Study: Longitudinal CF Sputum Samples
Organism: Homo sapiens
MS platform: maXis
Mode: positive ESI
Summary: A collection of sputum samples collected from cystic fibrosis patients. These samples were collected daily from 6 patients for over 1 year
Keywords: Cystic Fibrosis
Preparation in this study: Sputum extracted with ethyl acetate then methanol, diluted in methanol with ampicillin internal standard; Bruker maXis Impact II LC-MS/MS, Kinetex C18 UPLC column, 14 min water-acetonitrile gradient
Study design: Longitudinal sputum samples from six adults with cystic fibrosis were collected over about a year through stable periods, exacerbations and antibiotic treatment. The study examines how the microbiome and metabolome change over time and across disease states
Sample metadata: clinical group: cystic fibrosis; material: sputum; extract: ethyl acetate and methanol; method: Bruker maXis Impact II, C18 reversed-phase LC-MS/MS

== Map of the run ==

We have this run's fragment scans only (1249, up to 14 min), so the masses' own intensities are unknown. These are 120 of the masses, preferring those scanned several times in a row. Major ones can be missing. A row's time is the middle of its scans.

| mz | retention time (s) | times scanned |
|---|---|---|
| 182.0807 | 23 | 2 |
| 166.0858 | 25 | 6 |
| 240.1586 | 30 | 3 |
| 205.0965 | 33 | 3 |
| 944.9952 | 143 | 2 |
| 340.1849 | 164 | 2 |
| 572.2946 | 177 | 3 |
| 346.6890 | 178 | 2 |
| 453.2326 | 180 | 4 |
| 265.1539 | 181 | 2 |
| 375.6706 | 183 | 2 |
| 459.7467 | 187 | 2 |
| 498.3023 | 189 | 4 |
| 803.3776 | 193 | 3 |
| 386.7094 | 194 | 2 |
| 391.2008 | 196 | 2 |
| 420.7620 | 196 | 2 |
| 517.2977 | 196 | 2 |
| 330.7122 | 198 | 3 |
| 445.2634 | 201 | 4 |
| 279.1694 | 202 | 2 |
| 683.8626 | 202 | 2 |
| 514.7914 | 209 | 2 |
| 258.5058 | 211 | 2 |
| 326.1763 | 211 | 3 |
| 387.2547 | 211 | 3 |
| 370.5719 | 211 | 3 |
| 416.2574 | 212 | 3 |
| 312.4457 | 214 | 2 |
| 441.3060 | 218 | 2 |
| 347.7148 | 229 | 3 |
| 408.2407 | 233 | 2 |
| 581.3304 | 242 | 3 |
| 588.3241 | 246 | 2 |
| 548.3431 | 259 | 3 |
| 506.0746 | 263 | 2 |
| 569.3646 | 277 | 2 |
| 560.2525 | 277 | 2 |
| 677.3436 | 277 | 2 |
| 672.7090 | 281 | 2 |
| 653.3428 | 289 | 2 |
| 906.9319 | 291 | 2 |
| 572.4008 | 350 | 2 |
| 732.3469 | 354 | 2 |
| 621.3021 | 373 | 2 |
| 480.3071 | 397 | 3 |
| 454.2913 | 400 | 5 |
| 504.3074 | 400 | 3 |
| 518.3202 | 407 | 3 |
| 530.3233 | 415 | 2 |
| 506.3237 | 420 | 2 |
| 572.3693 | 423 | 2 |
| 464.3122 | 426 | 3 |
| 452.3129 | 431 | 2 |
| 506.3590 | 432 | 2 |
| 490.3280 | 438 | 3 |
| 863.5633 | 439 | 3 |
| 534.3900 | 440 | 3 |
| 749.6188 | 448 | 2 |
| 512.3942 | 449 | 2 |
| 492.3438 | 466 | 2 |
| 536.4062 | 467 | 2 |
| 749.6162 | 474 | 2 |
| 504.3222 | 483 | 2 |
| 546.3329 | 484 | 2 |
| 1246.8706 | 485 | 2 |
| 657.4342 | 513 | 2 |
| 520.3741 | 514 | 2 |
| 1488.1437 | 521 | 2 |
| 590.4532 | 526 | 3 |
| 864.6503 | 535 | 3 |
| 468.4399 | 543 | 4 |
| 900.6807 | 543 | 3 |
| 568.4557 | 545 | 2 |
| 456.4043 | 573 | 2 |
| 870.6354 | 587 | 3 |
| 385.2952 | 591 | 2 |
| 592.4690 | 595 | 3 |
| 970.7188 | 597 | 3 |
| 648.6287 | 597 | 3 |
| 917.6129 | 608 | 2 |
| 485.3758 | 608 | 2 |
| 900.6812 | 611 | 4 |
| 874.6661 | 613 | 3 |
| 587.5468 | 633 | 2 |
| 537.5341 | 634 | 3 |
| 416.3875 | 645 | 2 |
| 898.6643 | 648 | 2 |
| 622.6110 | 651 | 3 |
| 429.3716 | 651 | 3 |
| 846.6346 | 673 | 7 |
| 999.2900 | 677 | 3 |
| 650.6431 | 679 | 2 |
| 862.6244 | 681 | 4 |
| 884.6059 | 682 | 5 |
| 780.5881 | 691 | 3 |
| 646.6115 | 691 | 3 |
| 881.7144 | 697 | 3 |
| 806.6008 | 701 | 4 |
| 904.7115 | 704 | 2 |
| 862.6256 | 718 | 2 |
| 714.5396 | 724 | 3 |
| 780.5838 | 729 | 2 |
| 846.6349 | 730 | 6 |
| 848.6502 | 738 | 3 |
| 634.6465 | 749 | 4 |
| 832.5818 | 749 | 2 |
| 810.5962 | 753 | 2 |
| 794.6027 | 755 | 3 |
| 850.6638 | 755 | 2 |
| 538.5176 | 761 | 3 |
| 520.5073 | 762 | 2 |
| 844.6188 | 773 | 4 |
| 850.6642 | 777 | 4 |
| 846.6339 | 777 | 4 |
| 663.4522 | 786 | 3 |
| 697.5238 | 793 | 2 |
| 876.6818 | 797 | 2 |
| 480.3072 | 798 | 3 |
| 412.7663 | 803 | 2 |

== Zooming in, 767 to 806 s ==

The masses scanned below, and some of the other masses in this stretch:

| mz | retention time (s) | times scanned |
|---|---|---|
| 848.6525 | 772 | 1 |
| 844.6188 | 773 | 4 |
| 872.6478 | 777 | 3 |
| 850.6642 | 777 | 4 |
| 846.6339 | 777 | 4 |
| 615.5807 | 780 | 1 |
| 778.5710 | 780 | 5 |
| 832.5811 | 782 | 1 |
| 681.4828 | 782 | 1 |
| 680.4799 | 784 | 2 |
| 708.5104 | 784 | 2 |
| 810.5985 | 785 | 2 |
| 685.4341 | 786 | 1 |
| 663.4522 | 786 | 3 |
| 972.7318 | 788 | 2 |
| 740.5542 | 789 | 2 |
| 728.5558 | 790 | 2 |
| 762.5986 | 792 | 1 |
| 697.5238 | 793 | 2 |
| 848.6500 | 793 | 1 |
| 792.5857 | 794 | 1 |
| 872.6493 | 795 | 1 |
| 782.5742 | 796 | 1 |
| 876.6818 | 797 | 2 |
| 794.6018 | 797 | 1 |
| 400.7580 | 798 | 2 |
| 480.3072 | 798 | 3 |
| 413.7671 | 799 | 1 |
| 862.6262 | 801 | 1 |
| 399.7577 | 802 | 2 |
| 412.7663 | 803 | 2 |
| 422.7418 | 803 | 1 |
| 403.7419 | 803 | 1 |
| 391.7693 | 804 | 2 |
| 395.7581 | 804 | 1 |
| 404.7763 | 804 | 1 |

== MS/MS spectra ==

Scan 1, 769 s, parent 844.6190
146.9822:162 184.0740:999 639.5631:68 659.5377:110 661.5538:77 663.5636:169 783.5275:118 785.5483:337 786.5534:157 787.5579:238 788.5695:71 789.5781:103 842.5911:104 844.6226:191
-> Ion formula probably C48H88NNaO7P+.

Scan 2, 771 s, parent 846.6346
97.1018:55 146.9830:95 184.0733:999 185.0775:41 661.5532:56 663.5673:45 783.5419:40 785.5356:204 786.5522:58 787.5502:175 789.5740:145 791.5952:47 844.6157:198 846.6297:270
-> Ion formula probably C50H89NO7P+. A better scan would help confirm this.
Annotated peaks:
  97.1018: C7H13+
  146.9830: C4H4O4P+
  789.5740: C47H82O7P+ (loss of C3H7N)
  791.5952: C47H84O7P+ (loss of C3H5N)
  846.6297: C50H89NO7P+ precursor

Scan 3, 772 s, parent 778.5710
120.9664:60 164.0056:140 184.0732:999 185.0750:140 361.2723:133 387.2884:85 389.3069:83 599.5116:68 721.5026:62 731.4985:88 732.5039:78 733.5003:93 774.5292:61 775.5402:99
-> Ion C45H81NO7P+, likely [M+H]+ of C45H80NO7P; structure open. Likely class: Glycerophospholipids.
Annotated peaks:
  361.2723: C23H37O3+
  387.2884: C25H39O3+

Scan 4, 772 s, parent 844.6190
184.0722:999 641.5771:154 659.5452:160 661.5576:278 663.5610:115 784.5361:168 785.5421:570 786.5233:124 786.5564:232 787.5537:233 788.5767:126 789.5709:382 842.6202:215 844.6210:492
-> Ion formula probably C48H88NNaO7P+. Another ion of the same compound would help confirm this.

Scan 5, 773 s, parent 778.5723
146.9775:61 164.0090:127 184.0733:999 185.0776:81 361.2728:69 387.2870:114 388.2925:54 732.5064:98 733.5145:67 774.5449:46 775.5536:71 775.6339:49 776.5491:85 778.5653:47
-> Ion C45H81NO7P+, likely [M+H]+ of C45H80NO7P; structure open. Likely class: Glycerophospholipids.
Annotated peaks:
  361.2728: C23H37O3+
  387.2870: C25H39O3+
  733.5145: C43H74O7P+ (loss of C2H7N)
  778.5653: C45H81NO7P+ precursor

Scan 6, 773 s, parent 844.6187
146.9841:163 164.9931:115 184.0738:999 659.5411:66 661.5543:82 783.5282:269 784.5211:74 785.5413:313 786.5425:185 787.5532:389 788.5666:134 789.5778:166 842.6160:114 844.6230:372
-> Tentatively the lipid PC O-42:8 (C50H86NO7P, [M+H]+).
Annotated peaks:
  146.9841: C4H4O4P+
  786.5425: C46H77NO7P+ (loss of C4H10)
  788.5666: C47H81O7P+•
  789.5778: C47H82O7P+ (loss of C3H5N)

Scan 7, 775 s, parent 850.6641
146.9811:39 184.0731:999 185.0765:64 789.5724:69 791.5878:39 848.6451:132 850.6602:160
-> Ion C50H93NO7P+, likely [M+H]+ of C50H92NO7P; structure open. Likely class: Glycerophospholipids. A better scan would help confirm this.

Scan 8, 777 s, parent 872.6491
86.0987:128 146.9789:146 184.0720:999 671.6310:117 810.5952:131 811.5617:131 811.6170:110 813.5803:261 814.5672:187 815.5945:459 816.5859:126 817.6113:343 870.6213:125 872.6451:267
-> Tentatively the lipid PC 44:6 (C52H92NO8P, [M+H-H2O]+).
Annotated peaks:
  671.6310: C45H83O3+
  813.5803: C49H82O7P+ (loss of C3H9N)
  815.5945: C49H84O7P+ (loss of C3H7N)
  816.5859: C48H83NO7P+ (loss of C4H8)
  872.6451: C52H91NO7P+ precursor

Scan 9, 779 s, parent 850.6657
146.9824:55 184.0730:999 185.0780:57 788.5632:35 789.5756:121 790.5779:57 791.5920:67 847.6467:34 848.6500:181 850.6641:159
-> Ion C50H93NO7P+, likely [M+H]+ of C50H92NO7P; structure open. A better scan would help confirm this.
Annotated peaks:
  791.5920: C47H84O7P+ (loss of C3H9N)
  850.6641: C50H93NO7P+ precursor

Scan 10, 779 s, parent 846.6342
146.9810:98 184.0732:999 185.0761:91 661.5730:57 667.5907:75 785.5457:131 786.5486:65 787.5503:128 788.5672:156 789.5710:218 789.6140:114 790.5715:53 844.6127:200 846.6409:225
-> Ion formula probably C48H90NNaO7P+. Another ion of the same compound would help confirm this.
Annotated peaks:
  146.9810: C2H5NaO4P+
  788.5672: C45H82NaO7P+•
  846.6409: C48H90NNaO7P+ precursor

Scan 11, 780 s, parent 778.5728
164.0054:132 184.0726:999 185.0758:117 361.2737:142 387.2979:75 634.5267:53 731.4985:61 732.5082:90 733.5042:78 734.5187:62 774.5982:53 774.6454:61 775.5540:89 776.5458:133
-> Ion formula probably C45H81NO7P+. A better scan would help confirm this.
Annotated peaks:
  361.2737: C23H37O3+

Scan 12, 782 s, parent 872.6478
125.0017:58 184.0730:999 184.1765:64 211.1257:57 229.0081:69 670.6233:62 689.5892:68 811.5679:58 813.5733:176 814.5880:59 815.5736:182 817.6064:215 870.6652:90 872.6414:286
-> Ion formula probably C50H92NNaO7P+. Another ion of the same compound would help confirm this.
Annotated peaks:
  813.5733: C47H83NaO7P+ (loss of C3H9N)
  872.6414: C50H92NNaO7P+ precursor

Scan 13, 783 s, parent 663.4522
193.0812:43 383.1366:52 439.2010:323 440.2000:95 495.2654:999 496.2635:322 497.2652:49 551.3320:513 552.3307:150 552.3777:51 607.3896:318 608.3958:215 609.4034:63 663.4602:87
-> [M+H]+ of C42H63O4P; probably Tris(2,4-di-tert-butylphenyl)phosphate, CC(C)(C)c1ccc(OP(=O)(Oc2ccc(C(C)(C)C)cc2C(C)(C)C)Oc2ccc(C(C)(C)C)cc2C(C)(C)C)c(C(C)(C)C)c1 or a near isomer.
Chance of each structure for C42H63O4P [M+H]+:
  Tris(2,4-di-tert-butylphenyl)phosphate, CC(C)(C)c1ccc(OP(=O)(Oc2ccc(C(C)(C)C)cc2C(C)(C)C)Oc2ccc(C(C)(C)C)cc2C(C)(C)C)c(C(C)(C)C)c1: 0.41
  something else: 0.59
Annotated peaks:
  439.2010: C26H32O4P+
  495.2654: C30H40O4P+
  607.3896: C38H56O4P+ (loss of C4H8)
  608.3958: C38H57O4P+•
  609.4034: C38H58O4P+ (loss of C4H6)

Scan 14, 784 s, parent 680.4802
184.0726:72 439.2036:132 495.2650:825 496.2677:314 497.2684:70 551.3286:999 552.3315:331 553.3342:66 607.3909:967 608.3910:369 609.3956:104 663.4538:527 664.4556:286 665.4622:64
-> Appears at about the same time as scan 13, and the two masses fit one molecule, C42H63O4P, as [M+H]+ there and [M+NH4]+ here. [M+NH4]+ of C42H63O4P; probably Tris(2,4-di-tert-butylphenyl)phosphate, CC(C)(C)c1ccc(OP(=O)(Oc2ccc(C(C)(C)C)cc2C(C)(C)C)Oc2ccc(C(C)(C)C)cc2C(C)(C)C)c(C(C)(C)C)c1 or a near isomer. Likely class: Organic phosphoric acids and derivatives.
Chance of each structure for C42H63O4P [M+NH4]+:
  Tris(2,4-di-tert-butylphenyl)phosphate, CC(C)(C)c1ccc(OP(=O)(Oc2ccc(C(C)(C)C)cc2C(C)(C)C)Oc2ccc(C(C)(C)C)cc2C(C)(C)C)c(C(C)(C)C)c1: 0.40
  something else: 0.60
Annotated peaks:
  439.2036: C26H32O4P+
  495.2650: C30H40O4P+
  551.3286: C34H48O4P+
  607.3909: C38H56O4P+ (loss of C4H11N)
  663.4538: C42H64O4P+ (loss of NH3)

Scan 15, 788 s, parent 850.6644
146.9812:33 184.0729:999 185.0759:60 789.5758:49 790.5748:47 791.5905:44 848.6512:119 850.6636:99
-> Ion C50H93NO7P+, likely [M+H]+ of C50H92NO7P; structure open.
Annotated peaks:
  791.5905: C47H84O7P+ (loss of C3H9N)
  850.6636: C50H93NO7P+ precursor

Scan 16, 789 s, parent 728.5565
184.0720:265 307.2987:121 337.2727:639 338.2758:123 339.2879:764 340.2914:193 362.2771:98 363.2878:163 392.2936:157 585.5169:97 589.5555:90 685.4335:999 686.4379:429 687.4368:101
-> Ion formula probably C41H79NO7P+.
Annotated peaks:
  307.2987: C21H39O+
  337.2727: C21H37O3+
  339.2879: C21H39O3+
  363.2878: C23H39O3+
  392.2936: C27H38NO+
  589.5555: C39H73O3+

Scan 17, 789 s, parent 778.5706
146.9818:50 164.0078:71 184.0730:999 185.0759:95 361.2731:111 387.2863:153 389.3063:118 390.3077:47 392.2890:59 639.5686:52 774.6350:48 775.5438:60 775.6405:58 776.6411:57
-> Ion formula probably C45H81NO7P+. A better scan would help confirm this.
Annotated peaks:
  361.2731: C23H37O3+
  639.5686: C43H75O3+

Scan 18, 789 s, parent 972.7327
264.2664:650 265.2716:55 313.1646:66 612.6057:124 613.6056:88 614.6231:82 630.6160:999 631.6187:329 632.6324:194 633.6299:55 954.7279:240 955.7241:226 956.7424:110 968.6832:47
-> Ion formula probably C54H102NO13+. This spectrum alone may not be enough to confirm it.

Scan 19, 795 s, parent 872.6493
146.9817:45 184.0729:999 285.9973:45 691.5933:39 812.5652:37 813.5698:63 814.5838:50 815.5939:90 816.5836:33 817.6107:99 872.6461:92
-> Ion formula probably C52H91NO7P+.
Annotated peaks:
  815.5939: C49H84O7P+ (loss of C3H7N)
  817.6107: C49H86O7P+ (loss of C3H5N)
  872.6461: C52H91NO7P+ precursor

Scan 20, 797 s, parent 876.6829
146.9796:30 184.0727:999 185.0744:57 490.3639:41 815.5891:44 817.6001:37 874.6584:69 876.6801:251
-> Ion C52H95NO7P+, likely [M+H]+ of C52H94NO7P; structure open.
Annotated peaks:
  490.3639: C26H53NO5P+
  876.6801: C52H95NO7P+ precursor

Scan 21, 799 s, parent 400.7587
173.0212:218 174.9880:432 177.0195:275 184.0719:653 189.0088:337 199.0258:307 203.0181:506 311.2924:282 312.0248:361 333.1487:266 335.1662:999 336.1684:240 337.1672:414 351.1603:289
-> No confident match or formula.

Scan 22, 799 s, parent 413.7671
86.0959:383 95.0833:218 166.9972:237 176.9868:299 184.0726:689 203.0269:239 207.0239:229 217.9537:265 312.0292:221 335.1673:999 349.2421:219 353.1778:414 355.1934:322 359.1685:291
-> Low-mass fragments fit 86.0959 C5H12N+.

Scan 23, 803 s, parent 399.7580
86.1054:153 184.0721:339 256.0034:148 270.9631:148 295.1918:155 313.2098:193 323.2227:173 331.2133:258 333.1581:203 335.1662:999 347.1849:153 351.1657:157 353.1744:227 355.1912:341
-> Unknown.

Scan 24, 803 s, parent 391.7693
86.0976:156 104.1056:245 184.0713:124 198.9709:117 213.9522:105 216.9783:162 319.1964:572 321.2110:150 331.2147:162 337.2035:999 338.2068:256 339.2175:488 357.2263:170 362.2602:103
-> No annotation.

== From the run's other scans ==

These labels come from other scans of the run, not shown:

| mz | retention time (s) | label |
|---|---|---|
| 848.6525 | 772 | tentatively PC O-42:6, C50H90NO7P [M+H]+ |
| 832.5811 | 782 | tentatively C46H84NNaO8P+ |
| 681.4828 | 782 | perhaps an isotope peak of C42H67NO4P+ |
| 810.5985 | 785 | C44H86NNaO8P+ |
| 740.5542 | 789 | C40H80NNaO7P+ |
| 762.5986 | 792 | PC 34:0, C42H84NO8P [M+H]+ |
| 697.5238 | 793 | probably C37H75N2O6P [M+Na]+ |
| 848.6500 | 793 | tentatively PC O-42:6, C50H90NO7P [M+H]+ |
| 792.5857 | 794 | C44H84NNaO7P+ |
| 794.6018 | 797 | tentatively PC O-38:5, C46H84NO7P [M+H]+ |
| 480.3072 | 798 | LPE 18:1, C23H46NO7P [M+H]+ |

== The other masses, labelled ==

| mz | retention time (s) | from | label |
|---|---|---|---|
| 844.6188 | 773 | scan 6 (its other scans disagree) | tentatively PC O-42:8, C50H86NO7P [M+H]+ |
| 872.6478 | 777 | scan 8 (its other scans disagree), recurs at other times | tentatively PC 44:6, C52H92NO8P [M+H-H2O]+ (perhaps background, or a peak's tail) |
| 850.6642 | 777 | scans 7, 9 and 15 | probably C50H92NO7P [M+H]+ |
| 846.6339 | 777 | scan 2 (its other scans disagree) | tentatively C50H89NO7P+ |
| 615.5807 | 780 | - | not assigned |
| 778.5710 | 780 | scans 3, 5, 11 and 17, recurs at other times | probably C45H80NO7P [M+H]+ (perhaps background, or a peak's tail) |
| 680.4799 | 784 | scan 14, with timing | probably [M+NH4]+ of the molecule that gives 663.4522 (likely Tris(2,4-di-tert-butylphenyl)phosphate or an isomer), usually a lab contaminant |
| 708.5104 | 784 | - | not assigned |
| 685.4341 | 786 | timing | probably [M+Na]+ of the molecule that gives 663.4522 (likely Tris(2,4-di-tert-butylphenyl)phosphate or an isomer), usually a lab contaminant |
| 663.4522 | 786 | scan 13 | likely Tris(2,4-di-tert-butylphenyl)phosphate or an isomer, C42H63O4P [M+H]+, usually a lab contaminant |
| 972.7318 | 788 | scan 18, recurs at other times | tentatively C54H102NO13+ (perhaps background, or a peak's tail) |
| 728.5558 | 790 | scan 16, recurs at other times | tentatively C41H79NO7P+ (perhaps background, or a peak's tail) |
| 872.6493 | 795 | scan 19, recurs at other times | tentatively C52H91NO7P+ (perhaps background, or a peak's tail) |
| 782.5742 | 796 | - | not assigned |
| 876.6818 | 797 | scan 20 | probably C52H94NO7P [M+H]+ |
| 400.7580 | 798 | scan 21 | not assigned |
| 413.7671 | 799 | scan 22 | not assigned |
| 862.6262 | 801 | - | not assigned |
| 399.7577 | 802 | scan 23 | not assigned |
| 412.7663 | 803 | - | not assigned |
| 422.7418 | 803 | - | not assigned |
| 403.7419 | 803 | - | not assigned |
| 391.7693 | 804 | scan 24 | not assigned |
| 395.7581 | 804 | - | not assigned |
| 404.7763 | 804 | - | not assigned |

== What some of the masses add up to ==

- At 786 s, 3 masses probably come from one molecule, likely Tris(2,4-di-tert-butylphenyl)phosphate or an isomer (C42H63O4P), usually a lab contaminant: 663.4522 [M+H]+, 685.4341 [M+Na]+ and 680.4799 [M+NH4]+.